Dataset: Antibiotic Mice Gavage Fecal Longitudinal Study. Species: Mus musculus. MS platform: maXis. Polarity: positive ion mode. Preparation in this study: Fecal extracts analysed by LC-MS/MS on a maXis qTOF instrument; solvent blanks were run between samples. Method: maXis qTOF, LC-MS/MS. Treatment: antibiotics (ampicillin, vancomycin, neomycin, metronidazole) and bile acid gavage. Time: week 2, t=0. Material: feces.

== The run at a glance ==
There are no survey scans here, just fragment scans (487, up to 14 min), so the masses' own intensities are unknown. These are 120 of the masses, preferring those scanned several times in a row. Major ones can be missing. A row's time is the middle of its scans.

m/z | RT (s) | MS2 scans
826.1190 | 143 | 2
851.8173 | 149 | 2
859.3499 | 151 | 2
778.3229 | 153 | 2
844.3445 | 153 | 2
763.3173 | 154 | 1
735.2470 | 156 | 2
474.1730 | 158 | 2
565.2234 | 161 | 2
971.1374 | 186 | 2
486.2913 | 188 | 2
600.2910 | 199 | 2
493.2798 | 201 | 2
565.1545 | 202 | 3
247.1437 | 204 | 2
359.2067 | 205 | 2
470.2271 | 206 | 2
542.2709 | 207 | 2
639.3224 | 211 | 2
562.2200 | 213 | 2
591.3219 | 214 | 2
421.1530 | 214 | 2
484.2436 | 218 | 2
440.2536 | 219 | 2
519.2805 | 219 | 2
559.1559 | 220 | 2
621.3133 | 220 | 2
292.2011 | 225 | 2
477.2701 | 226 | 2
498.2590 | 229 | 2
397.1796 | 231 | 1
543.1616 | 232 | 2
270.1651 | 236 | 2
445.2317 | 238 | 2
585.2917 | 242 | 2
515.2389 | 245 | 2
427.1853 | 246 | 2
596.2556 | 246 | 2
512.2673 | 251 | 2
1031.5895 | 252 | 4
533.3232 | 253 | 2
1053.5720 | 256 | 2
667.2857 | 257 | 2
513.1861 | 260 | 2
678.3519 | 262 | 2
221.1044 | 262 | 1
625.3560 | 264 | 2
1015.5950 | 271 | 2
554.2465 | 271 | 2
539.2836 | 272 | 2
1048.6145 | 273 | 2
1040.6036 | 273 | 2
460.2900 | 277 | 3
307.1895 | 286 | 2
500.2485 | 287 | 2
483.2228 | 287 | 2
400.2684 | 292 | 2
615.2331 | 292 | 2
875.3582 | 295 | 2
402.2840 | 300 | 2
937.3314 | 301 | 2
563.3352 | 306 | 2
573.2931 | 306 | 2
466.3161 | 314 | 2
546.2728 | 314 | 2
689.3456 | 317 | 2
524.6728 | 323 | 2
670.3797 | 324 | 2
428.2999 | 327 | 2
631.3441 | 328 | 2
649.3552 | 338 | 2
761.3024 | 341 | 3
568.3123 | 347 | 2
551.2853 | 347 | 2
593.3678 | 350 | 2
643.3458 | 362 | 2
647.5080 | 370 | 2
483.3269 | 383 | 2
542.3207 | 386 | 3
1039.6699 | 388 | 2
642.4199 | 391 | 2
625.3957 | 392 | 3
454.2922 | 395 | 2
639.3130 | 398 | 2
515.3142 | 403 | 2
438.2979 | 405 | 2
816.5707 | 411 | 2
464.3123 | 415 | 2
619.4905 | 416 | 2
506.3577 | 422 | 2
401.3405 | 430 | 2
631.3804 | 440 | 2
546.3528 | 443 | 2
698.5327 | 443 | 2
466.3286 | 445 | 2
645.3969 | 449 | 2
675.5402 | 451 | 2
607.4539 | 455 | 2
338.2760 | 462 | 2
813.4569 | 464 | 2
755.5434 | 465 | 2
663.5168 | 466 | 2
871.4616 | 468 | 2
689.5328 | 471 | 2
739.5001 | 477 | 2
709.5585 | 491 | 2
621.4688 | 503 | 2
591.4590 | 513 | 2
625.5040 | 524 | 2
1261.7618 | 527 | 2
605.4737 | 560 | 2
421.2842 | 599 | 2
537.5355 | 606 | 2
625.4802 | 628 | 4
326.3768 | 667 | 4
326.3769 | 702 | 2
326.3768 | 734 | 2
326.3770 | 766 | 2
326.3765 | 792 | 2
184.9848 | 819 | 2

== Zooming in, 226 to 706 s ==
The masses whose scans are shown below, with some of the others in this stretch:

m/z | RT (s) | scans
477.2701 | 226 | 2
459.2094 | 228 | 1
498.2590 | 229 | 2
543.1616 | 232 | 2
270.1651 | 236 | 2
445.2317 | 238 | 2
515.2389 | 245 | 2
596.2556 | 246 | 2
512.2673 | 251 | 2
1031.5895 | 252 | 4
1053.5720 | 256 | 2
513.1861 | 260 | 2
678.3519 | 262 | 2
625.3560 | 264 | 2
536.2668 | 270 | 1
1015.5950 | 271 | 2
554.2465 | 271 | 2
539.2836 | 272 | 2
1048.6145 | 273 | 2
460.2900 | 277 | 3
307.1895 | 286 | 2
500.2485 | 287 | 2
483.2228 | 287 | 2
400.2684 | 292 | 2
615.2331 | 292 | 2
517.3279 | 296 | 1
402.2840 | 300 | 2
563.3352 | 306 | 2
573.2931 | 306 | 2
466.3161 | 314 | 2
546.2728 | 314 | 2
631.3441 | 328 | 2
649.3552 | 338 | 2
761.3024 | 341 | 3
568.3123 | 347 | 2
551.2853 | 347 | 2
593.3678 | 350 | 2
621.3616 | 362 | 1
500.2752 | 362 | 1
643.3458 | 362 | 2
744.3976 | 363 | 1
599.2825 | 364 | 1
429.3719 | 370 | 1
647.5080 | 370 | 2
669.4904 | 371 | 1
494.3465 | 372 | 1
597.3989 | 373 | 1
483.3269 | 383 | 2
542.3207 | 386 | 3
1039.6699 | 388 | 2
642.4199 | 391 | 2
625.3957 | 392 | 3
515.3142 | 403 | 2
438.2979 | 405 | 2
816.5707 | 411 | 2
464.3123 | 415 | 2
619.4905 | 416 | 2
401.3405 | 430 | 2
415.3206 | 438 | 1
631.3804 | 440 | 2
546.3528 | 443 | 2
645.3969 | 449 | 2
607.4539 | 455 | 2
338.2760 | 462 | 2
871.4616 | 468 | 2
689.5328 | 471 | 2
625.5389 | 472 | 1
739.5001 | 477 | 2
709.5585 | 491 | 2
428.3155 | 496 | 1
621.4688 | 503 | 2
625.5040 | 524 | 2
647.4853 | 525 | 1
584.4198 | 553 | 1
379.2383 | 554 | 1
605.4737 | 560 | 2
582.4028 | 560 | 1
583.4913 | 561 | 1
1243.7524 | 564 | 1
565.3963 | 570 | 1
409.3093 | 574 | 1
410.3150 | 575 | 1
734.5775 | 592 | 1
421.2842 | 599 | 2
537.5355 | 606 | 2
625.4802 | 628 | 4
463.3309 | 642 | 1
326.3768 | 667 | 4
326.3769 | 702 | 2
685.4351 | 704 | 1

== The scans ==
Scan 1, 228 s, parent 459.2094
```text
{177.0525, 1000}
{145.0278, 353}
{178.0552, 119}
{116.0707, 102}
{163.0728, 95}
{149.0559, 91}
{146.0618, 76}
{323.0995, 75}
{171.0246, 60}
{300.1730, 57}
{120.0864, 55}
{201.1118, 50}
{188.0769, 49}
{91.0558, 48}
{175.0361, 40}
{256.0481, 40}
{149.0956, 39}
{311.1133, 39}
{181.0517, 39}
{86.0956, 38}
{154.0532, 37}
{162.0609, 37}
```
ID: Best ion formula, uncertain: C24H31N2O7+. A better scan would help confirm this. Much of the strong signal is not assigned to this ion.

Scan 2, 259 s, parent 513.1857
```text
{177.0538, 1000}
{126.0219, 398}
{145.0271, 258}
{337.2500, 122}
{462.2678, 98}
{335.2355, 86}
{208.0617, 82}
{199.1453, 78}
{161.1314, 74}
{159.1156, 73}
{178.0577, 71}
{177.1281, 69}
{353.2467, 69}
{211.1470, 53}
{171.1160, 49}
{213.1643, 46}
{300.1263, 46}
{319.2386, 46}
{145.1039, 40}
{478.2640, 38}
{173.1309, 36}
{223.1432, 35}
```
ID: Fragments with one fitting formula: 161.1314 C12H17+, 159.1156 C12H15+.

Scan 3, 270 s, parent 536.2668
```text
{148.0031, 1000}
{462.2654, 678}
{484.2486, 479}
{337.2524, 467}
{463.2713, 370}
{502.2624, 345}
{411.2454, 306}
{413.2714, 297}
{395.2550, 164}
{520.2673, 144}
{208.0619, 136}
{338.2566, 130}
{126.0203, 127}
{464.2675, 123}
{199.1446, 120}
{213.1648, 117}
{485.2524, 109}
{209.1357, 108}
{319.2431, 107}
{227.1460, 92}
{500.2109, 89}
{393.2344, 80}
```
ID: Tentatively CC(CCC(=O)NCCS(=O)(=O)O)C1CCC2C3C(O)CC4CC(O)CCC4(C)C3CC(=O)C12C or a related isomer (C26H43NO7S, [M+Na]+). (p = 0.57).
Assigned peaks:
  209.1357 C13H21S+
  227.1460 C13H23OS+
  395.2550 C24H36NaO3+
  413.2714 C23H41O4S+

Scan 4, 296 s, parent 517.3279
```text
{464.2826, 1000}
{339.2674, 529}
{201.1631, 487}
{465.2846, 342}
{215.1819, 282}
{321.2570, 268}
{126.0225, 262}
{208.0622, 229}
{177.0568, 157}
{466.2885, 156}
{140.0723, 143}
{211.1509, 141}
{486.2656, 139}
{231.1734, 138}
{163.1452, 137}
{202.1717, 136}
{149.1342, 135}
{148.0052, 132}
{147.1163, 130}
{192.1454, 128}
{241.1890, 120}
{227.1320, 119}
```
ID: Best ion formula, uncertain: C26H49N2O6S+. (p = 0.66). Class: Steroids and steroid derivatives.
Assigned peaks:
  126.0225 C2H8NO3S+
  147.1163 C11H15+
  148.0052 C4H6NO3S+
  177.0568 C7H13O3S+
  201.1631 C15H21+
  202.1717 C15H22+•
  211.1509 C13H23S+
  215.1819 C13H27S+
  231.1734 C16H23O+
  339.2674 C24H35O+
  464.2826 C26H42NO4S+ loss of 2 H2O + NH3
Ranked candidates for C26H45NO6S [M+NH4]+:
  Taurodeoxycholic acid, CC(CCC(=O)NCCS(=O)(=O)O)C1CCC2C3CCC4CC(O)CCC4(C)C3CC(O)C12C, p=0.28
  CC(CCC(=O)NCCS(=O)(=O)O)C1CCC2C1C(C)CC1C2C(O)CC2CC(O)CCC21C, p=0.04
  none of these, p=0.68

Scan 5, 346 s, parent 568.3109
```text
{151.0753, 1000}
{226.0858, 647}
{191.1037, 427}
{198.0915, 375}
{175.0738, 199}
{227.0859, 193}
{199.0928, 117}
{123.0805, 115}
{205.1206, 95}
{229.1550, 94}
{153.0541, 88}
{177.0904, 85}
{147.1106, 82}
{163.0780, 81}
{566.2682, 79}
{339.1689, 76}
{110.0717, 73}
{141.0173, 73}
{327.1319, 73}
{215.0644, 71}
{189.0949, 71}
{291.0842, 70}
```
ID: Best ion formula, uncertain: C29H46NO10+. A better scan would help confirm this. (p = 0.79).
Assigned peaks:
  123.0805 C8H11O+
  141.0173 C6H5O4+
  151.0753 C9H11O2+
  153.0541 C8H9O3+
  175.0738 C11H11O2+
  177.0904 C11H13O2+
  198.0915 C13H12NO+
  226.0858 C14H12NO2+
  227.0859 C18H11+
  291.0842 C15H15O6+

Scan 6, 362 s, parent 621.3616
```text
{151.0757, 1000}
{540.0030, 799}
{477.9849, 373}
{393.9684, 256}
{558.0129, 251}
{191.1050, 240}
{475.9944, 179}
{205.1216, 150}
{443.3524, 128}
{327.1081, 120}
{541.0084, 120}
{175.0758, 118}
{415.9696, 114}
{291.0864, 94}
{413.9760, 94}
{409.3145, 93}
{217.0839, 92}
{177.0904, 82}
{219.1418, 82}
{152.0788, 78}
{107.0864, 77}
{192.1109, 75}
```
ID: Likely formula C34H52O10 ([M+H]+, ion C34H53O10+). Much of the strong signal is not assigned to this ion.

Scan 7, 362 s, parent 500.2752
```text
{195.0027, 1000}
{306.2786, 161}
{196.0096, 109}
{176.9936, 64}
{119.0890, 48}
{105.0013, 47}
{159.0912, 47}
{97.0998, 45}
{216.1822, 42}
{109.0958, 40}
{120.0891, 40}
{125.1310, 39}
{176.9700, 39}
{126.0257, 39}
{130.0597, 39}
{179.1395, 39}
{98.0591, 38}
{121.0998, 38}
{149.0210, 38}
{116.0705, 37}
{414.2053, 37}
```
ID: Tentatively GP-NAE 18:2, CCCCCC=CCC=CCCCCCCCC(=O)NCCOP(=O)(O)OCC(O)CO or a related isomer (C23H44NO7P, [M+Na]+). (p = 0.52). Class: Glycerophospholipids.
Assigned peaks:
  195.0027 C3H9NaO6P+
  306.2786 C20H36NO+

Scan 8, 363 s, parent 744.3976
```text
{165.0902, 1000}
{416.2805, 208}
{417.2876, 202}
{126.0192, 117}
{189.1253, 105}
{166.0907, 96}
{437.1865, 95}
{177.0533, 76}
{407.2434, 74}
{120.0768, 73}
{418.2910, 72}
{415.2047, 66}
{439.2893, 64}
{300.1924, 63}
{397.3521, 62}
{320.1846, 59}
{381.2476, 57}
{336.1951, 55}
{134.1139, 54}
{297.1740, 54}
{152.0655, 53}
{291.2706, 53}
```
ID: Likely formula C37H61NO12S ([M+H]+, ion C37H62NO12S+). A better scan would help confirm this. (p = 0.84).
Assigned peaks:
  165.0902 C10H13O2+
  177.0533 C10H9O3+
  320.1846 C18H26NO4+
  336.1951 C22H26NO2+
  381.2476 C18H37O8+
  416.2805 C22H42NO4S+
  439.2893 C21H43O9+
Ranked candidates for C37H61NO12S [M+H]+:
  Cc1c(C)c2c(c(C)c1OC1OC(C(=O)O)C(O)C(O)C1O)CCC(C)(CCCC(C)CCCC(C)CCCC(C)C(=O)NCCS(=O)(=O)O)O2 (in silico), p=0.17
  none of these, p=0.83

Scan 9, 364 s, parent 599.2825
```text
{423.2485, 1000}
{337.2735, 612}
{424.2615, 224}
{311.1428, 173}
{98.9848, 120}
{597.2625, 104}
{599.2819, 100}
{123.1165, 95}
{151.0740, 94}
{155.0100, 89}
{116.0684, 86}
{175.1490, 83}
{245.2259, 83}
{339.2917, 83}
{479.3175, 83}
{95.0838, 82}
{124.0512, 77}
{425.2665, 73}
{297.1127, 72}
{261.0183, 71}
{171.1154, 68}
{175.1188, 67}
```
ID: Best ion formula, uncertain: C31H44NaO10+. (p = 0.80).
Assigned peaks:
  123.1165 C9H15+
  151.0740 C9H11O2+
  171.1154 C13H15+
  245.2259 C18H29+
  311.1428 C23H19O+
  337.2735 C21H37O3+
  423.2485 C25H36NaO4+
  424.2615 C27H36O4+•
  599.2819 C31H44NaO10+ precursor

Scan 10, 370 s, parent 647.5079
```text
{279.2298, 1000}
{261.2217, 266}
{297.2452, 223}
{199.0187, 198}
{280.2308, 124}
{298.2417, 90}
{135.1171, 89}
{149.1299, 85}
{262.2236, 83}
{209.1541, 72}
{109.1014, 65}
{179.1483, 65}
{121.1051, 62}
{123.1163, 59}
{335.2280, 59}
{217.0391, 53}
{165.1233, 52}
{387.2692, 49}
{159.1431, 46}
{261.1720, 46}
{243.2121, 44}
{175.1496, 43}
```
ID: Best ion formula, uncertain: C36H71O9+. (p = 0.57).
Assigned peaks:
  109.1014 C8H13+
  123.1163 C9H15+
  135.1171 C10H15+
  279.2298 C18H31O2+

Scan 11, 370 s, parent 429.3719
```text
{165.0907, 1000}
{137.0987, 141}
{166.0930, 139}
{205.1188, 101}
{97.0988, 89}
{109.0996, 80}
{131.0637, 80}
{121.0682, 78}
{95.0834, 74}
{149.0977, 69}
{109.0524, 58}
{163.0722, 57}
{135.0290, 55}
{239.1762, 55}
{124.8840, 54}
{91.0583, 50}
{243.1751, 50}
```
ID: The ion is C29H49O2+. A better scan would help confirm this. (p = 0.97).
Assigned peaks:
  165.0907 C10H13O2+

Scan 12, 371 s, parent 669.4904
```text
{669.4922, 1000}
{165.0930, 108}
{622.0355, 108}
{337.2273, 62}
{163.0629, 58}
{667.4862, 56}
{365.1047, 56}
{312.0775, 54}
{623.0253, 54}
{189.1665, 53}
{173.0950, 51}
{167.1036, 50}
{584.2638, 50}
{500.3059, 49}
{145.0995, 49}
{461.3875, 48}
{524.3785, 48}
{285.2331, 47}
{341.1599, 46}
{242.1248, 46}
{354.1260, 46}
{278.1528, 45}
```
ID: Best ion formula, uncertain: C36H70NaO9+. This ion alone may not settle the call.

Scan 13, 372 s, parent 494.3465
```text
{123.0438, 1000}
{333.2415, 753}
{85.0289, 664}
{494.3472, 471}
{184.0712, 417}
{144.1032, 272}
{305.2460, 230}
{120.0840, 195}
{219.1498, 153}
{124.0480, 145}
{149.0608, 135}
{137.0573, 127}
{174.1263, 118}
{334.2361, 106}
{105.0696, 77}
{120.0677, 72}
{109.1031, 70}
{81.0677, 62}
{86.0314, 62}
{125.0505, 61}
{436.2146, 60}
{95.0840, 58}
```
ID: Fragments with one fitting formula: 123.0438 C7H7O2+, 105.0696 C8H9+.

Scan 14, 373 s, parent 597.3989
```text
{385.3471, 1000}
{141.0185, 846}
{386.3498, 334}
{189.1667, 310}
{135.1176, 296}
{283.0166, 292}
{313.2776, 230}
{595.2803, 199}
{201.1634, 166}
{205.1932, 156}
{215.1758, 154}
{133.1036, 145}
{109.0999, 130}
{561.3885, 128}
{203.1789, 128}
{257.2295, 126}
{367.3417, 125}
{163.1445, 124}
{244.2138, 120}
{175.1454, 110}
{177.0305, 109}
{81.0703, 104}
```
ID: Best ion formula, uncertain: C33H57O9+. A better scan would help confirm this.

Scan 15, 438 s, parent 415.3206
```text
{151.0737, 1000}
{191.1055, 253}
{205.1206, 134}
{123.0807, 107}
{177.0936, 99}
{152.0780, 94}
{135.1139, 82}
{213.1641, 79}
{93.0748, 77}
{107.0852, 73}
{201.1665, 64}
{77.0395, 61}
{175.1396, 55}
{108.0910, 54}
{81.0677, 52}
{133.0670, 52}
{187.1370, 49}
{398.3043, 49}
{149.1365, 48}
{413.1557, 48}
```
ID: Likely formula C27H42O3 ([M+H]+, ion C27H43O3+). Much of the strong signal is not assigned to this ion.

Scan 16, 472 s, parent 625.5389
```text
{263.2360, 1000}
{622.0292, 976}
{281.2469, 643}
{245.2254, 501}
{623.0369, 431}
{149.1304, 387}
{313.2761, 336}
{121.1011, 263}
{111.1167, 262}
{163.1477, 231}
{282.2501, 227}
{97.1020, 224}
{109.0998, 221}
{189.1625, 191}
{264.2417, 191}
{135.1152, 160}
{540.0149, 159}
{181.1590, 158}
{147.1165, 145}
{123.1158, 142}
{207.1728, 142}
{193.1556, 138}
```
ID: Best ion formula, uncertain: C38H73O6+. (p = 0.67).
Assigned peaks:
  111.1167 C8H15+
  121.1011 C9H13+
  123.1158 C9H15+
  147.1165 C11H15+
  163.1477 C12H19+
  181.1590 C12H21O+
  189.1625 C14H21+
  207.1728 C14H23O+
  245.2254 C18H29+
  263.2360 C18H31O+
  281.2469 C18H33O2+

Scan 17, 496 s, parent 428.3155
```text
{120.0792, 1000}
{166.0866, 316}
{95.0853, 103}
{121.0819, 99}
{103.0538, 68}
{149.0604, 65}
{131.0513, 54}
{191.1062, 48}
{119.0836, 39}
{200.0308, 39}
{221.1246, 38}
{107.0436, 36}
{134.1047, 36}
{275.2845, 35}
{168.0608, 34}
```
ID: The ion is C27H42NO3+. A better scan would help confirm this.

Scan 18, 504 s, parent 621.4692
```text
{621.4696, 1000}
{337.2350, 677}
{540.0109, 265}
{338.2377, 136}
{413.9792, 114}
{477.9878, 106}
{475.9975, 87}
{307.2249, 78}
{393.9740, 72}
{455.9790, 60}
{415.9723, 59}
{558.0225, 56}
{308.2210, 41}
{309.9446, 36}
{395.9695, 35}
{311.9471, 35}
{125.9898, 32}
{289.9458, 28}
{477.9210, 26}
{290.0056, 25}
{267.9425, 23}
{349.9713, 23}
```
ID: Best ion formula, uncertain: C35H66NaO7+. A better scan would help confirm this.

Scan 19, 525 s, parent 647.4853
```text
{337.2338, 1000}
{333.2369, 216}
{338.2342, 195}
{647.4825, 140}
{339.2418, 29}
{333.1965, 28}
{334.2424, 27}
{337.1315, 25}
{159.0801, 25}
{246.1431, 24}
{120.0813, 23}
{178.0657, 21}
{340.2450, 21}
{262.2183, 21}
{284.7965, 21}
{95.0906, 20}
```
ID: Best ion formula, uncertain: C37H68NaO7+. This ion alone may not settle the call. (p = 0.76).
Assigned peaks:
  337.2338 C18H34NaO4+

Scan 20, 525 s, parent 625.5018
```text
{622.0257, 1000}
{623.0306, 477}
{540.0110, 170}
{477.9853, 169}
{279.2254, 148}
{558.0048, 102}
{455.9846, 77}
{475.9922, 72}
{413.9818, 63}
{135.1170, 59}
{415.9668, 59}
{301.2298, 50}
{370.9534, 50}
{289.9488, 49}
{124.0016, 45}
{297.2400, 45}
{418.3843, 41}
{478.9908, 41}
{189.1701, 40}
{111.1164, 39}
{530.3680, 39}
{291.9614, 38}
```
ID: Best ion formula, uncertain: C37H69O7+. This ion alone may not settle the call. Much of the strong signal is not assigned to this ion.

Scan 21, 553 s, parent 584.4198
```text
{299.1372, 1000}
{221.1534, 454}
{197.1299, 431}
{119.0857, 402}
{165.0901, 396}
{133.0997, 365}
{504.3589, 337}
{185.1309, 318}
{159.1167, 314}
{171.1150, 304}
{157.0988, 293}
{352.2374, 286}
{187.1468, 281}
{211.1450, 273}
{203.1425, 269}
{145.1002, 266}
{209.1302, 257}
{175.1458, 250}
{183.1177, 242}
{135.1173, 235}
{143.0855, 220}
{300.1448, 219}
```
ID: Fragments with one fitting formula: 159.1167 C12H15+, 145.1002 C11H13+, 143.0855 C11H11+, 119.0857 C9H11+.

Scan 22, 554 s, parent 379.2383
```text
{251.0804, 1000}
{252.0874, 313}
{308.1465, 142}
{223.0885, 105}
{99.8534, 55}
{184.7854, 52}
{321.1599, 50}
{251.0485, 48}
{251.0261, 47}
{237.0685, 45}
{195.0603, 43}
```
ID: Likely formula C24H30N2O2 ([M+H]+, ion C24H31N2O2+). (p = 0.75). Class: Anthracenes. A better scan would help confirm this.
Assigned peaks:
  251.0804 C15H11N2O2+
  252.0874 C15H12N2O2+•
  321.1599 C20H21N2O2+ loss of C4H10
Ranked candidates for C24H30N2O2 [M+H]+:
  1,4-bis(pentylamino)anthracene-9,10-dione, CCCCCNc1ccc(NCCCCC)c2c1C(=O)c1ccccc1C2=O, p=0.33
  1,5-bis(pentylamino)anthracene-9,10-dione, CCCCCNc1cccc2c1C(=O)c1cccc(NCCCCC)c1C2=O, p=0.04
  none of these, p=0.63

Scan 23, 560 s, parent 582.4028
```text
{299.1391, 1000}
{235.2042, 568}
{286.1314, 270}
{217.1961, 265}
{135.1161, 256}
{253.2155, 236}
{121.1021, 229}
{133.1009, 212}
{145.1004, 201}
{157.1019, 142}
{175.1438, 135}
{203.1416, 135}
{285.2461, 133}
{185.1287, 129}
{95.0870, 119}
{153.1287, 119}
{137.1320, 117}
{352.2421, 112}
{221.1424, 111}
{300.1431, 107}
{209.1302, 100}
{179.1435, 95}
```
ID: Fragments with one fitting formula: 145.1004 C11H13+, 137.1320 C10H17+, 135.1161 C10H15+, 133.1009 C10H13+.

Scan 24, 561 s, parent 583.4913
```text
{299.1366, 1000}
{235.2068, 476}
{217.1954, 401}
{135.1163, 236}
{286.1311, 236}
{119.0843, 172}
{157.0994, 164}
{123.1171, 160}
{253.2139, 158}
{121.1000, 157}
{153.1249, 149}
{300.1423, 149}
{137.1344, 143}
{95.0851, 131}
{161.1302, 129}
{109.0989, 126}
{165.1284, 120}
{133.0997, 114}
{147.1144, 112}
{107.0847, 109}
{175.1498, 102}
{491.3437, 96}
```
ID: Best ion formula, uncertain: C35H67O6+. This ion alone may not settle the call.

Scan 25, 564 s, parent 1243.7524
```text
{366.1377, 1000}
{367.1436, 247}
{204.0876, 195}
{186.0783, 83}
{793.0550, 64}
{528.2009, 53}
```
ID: Best ion formula, uncertain: C60H111N2O24+. A better scan would help confirm this. (p = 0.69).
Assigned peaks:
  366.1377 C14H24NO10+
Ranked candidates for C60H110N2O24 [M+H]+:
  GA1 t18:0/16:1, CCCCCCCCCC=CCCCCC(=O)NC(COC1OC(CO)C(OC2OC(CO)C(OC3OC(CO)C(O)C(OC4OC(CO)C(O)C(O)C4O)C3NC(C)=O)C(O)C2O)C(O)C1O)C(O)C(O)CCCCCCCCCCCCCC, p=0.11
  Gb4Cer t18:0/16:1, CCCCCCC=CCCCCCCCC(=O)NC(COC1OC(CO)C(OC2OC(CO)C(OC3OC(CO)C(O)C(OC4OC(CO)C(O)C(O)C4NC(C)=O)C3O)C(O)C2O)C(O)C1O)C(O)C(O)CCCCCCCCCCCCCC, p=0.07
  iGb4Cer t18:0/16:1, CCCCCCC=CCCCCCCCC(=O)NC(COC1OC(CO)C(OC2OC(CO)C(O)C(OC3OC(CO)C(O)C(OC4OC(CO)C(O)C(O)C4NC(C)=O)C3O)C2O)C(O)C1O)C(O)C(O)CCCCCCCCCCCCCC, p=0.03
  none of these, p=0.79

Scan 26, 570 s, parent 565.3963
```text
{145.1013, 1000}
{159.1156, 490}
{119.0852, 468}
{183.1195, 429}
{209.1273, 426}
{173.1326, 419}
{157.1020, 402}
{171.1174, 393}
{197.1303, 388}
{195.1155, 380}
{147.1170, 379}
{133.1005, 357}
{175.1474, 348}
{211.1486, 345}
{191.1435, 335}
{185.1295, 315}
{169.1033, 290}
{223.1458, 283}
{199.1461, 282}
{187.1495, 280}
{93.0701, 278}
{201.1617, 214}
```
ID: Fragments with one fitting formula: 173.1326 C13H17+, 159.1156 C12H15+, 147.1170 C11H15+, 145.1013 C11H13+, 133.1005 C10H13+, 119.0852 C9H11+, 93.0701 C7H9+.

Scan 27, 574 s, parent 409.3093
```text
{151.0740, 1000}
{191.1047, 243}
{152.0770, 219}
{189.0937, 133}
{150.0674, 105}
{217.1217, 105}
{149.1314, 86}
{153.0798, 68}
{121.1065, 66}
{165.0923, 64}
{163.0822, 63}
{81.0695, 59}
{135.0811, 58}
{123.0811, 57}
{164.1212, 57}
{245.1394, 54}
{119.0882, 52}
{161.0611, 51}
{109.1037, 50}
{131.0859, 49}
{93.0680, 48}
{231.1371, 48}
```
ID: Best ion formula, uncertain: C28H41O2+. (p = 0.85). Class: Prenol lipids.
Assigned peaks:
  81.0695 C6H9+
  131.0859 C10H11+
  149.1314 C11H17+
  150.0674 C9H10O2+•
  151.0740 C9H11O2+
  217.1217 C14H17O2+
  231.1371 C15H19O2+

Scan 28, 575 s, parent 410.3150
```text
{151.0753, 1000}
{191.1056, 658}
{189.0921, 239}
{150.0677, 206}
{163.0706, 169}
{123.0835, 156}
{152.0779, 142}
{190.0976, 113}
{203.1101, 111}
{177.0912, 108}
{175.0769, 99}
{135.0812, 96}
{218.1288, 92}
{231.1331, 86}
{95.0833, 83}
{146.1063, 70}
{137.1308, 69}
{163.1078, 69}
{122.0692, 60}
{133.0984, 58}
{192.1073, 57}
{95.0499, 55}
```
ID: Best ion formula, uncertain: C28H41O2+. What was isolated is the M+1 isotope of that ion. (p = 0.59)

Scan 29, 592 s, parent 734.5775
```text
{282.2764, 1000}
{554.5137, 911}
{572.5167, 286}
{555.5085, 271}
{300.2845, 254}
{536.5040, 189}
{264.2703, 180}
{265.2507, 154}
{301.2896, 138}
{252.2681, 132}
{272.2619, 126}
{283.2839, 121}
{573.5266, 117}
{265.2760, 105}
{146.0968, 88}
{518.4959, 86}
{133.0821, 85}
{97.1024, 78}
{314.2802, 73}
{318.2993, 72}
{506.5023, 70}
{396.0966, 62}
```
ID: The ion is C40H80NO10+. A better scan would help confirm this.

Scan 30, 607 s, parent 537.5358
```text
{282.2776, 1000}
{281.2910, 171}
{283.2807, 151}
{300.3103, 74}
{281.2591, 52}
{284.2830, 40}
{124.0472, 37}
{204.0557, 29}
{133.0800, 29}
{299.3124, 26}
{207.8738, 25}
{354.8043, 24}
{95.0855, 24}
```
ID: Likely formula C34H68N2O2 ([M+H]+, ion C34H69N2O2+). A better scan would help confirm this. (p = 0.92).
Assigned peaks:
  281.2591 C17H33N2O+
  282.2776 C18H36NO+
Ranked candidates for C34H68N2O2 [M+H]+:
  N-[2-(hexadecanoylamino)ethyl]hexadecanamide, CCCCCCCCCCCCCCCC(=O)NCCNC(=O)CCCCCCCCCCCCCCC, p=0.45
  none of these, p=0.55

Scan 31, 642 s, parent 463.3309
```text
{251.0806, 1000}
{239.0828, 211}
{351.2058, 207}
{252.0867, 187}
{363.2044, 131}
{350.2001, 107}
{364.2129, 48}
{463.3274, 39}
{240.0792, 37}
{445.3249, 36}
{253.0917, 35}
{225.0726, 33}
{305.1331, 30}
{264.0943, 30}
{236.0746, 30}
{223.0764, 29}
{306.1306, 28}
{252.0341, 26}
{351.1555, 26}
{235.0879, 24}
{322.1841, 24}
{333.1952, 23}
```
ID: Tentatively 1,4-bis(octylamino)anthracene-9,10-dione, CCCCCCCCNc1ccc(NCCCCCCCC)c2c1C(=O)c1ccccc1C2=O or a related isomer (C30H42N2O2, [M+H]+). (p = 0.52). Class: Anthracenes. A better scan would help confirm this.
Assigned peaks:
  251.0806 C15H11N2O2+
  351.2058 C22H27N2O2+
  363.2044 C23H27N2O2+
  463.3274 C30H43N2O2+ precursor

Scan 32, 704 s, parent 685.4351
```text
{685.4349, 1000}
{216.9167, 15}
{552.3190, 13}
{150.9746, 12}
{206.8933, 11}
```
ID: The ion is C42H63NaO4P+. This ion alone may not settle the call.

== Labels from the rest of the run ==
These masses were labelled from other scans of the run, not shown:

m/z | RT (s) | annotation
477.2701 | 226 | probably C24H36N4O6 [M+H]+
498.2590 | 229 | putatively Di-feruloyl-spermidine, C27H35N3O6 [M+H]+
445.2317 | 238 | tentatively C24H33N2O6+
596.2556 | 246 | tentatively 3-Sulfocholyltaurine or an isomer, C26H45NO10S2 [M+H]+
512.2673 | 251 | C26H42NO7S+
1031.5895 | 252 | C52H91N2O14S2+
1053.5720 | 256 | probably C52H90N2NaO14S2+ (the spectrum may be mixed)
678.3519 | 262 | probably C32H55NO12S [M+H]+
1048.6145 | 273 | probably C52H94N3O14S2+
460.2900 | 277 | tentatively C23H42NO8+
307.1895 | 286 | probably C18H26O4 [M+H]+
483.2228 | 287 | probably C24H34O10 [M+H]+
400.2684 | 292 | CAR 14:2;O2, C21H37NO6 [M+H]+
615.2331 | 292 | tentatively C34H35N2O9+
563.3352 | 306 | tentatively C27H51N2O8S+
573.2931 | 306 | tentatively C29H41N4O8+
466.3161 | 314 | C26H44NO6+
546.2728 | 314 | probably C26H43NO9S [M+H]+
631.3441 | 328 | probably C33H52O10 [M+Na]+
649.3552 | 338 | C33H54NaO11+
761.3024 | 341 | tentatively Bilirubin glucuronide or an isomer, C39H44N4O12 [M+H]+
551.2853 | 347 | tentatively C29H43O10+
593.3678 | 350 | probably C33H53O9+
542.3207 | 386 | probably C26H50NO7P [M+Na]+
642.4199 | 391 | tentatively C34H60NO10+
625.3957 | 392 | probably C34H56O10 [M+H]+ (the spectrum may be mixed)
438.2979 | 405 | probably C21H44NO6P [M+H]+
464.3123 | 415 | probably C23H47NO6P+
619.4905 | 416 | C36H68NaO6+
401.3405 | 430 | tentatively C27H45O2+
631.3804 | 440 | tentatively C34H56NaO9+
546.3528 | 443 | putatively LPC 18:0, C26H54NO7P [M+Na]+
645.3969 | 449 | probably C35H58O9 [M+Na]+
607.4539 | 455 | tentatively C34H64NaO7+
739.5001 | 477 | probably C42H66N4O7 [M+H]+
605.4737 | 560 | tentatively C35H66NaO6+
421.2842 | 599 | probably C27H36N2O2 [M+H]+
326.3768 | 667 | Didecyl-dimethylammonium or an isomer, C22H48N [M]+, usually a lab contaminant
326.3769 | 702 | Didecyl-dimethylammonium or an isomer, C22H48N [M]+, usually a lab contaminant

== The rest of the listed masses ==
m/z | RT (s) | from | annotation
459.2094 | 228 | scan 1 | tentatively C24H31N2O7+ (the spectrum may be mixed)
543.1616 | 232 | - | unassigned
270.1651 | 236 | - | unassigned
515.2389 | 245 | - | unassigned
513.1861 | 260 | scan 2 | unassigned
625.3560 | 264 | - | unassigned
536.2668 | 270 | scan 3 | tentatively CC(CCC(=O)NCCS(=O)(=O)O)C1CCC2C3C(O)CC4CC(O)CCC4(C)C3CC(=O)C12C or an isomer, C26H43NO7S [M+Na]+
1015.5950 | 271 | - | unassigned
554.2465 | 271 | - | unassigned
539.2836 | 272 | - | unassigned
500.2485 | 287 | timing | probably [M+NH4]+ of the molecule that gives 483.2228 (C24H34O10)
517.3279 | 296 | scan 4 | tentatively C26H49N2O6S+
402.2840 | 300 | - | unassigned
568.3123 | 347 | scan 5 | tentatively C29H46NO10+
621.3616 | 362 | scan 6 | probably C34H52O10 [M+H]+ (the spectrum may be mixed)
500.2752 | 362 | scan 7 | tentatively GP-NAE 18:2 or an isomer, C23H44NO7P [M+Na]+
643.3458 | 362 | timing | probably [M+Na]+ of the molecule that gives 621.3616 (C34H52O10)
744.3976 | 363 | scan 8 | probably C37H61NO12S [M+H]+
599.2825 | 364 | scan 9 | tentatively C31H44NaO10+
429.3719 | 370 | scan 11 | probably C29H49O2+
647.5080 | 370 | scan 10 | tentatively C36H71O9+
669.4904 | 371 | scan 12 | tentatively C36H70NaO9+
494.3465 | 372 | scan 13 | unassigned
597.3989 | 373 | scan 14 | tentatively C33H57O9+
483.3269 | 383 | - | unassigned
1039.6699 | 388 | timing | probably [2M+H]+ of the molecule that gives 542.3207 (C26H50NO7P)
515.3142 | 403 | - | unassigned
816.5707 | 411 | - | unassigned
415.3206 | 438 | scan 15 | probably C27H42O3 [M+H]+ (the spectrum may be mixed)
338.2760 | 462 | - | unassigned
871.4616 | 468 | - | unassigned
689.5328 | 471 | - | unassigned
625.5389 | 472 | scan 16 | tentatively C38H73O6+
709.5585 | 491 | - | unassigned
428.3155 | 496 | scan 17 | probably C27H42NO3+
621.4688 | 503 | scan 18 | tentatively C35H66NaO7+
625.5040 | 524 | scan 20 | tentatively C37H69O7+ (the spectrum may be mixed)
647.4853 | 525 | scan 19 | tentatively C37H68NaO7+
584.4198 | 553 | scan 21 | unassigned
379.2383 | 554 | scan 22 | probably C24H30N2O2 [M+H]+
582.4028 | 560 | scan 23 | unassigned
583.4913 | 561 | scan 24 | tentatively C35H67O6+
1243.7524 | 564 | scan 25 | tentatively C60H111N2O24+
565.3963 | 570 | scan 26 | unassigned
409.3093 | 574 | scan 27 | tentatively C28H41O2+
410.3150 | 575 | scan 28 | perhaps an isotope peak of C28H41O2+
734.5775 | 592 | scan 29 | probably C40H80NO10+
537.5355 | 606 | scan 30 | probably C34H68N2O2 [M+H]+
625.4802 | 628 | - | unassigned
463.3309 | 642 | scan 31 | tentatively 1,4-bis(octylamino)anthracene-9,10-dione or an isomer, C30H42N2O2 [M+H]+, usually a lab contaminant
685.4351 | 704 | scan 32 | probably C42H63NaO4P+

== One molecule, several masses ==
- At 287 s, 2 masses probably come from one molecule, C24H34O10: 483.2228 [M+H]+ and 500.2485 [M+NH4]+.
- At 362 s, 2 masses probably come from one molecule, C34H52O10: 621.3616 [M+H]+ and 643.3458 [M+Na]+.
- At 386 s, 2 masses probably come from one molecule, C26H50NO7P: 542.3207 [M+Na]+ and 1039.6699 [2M+H]+.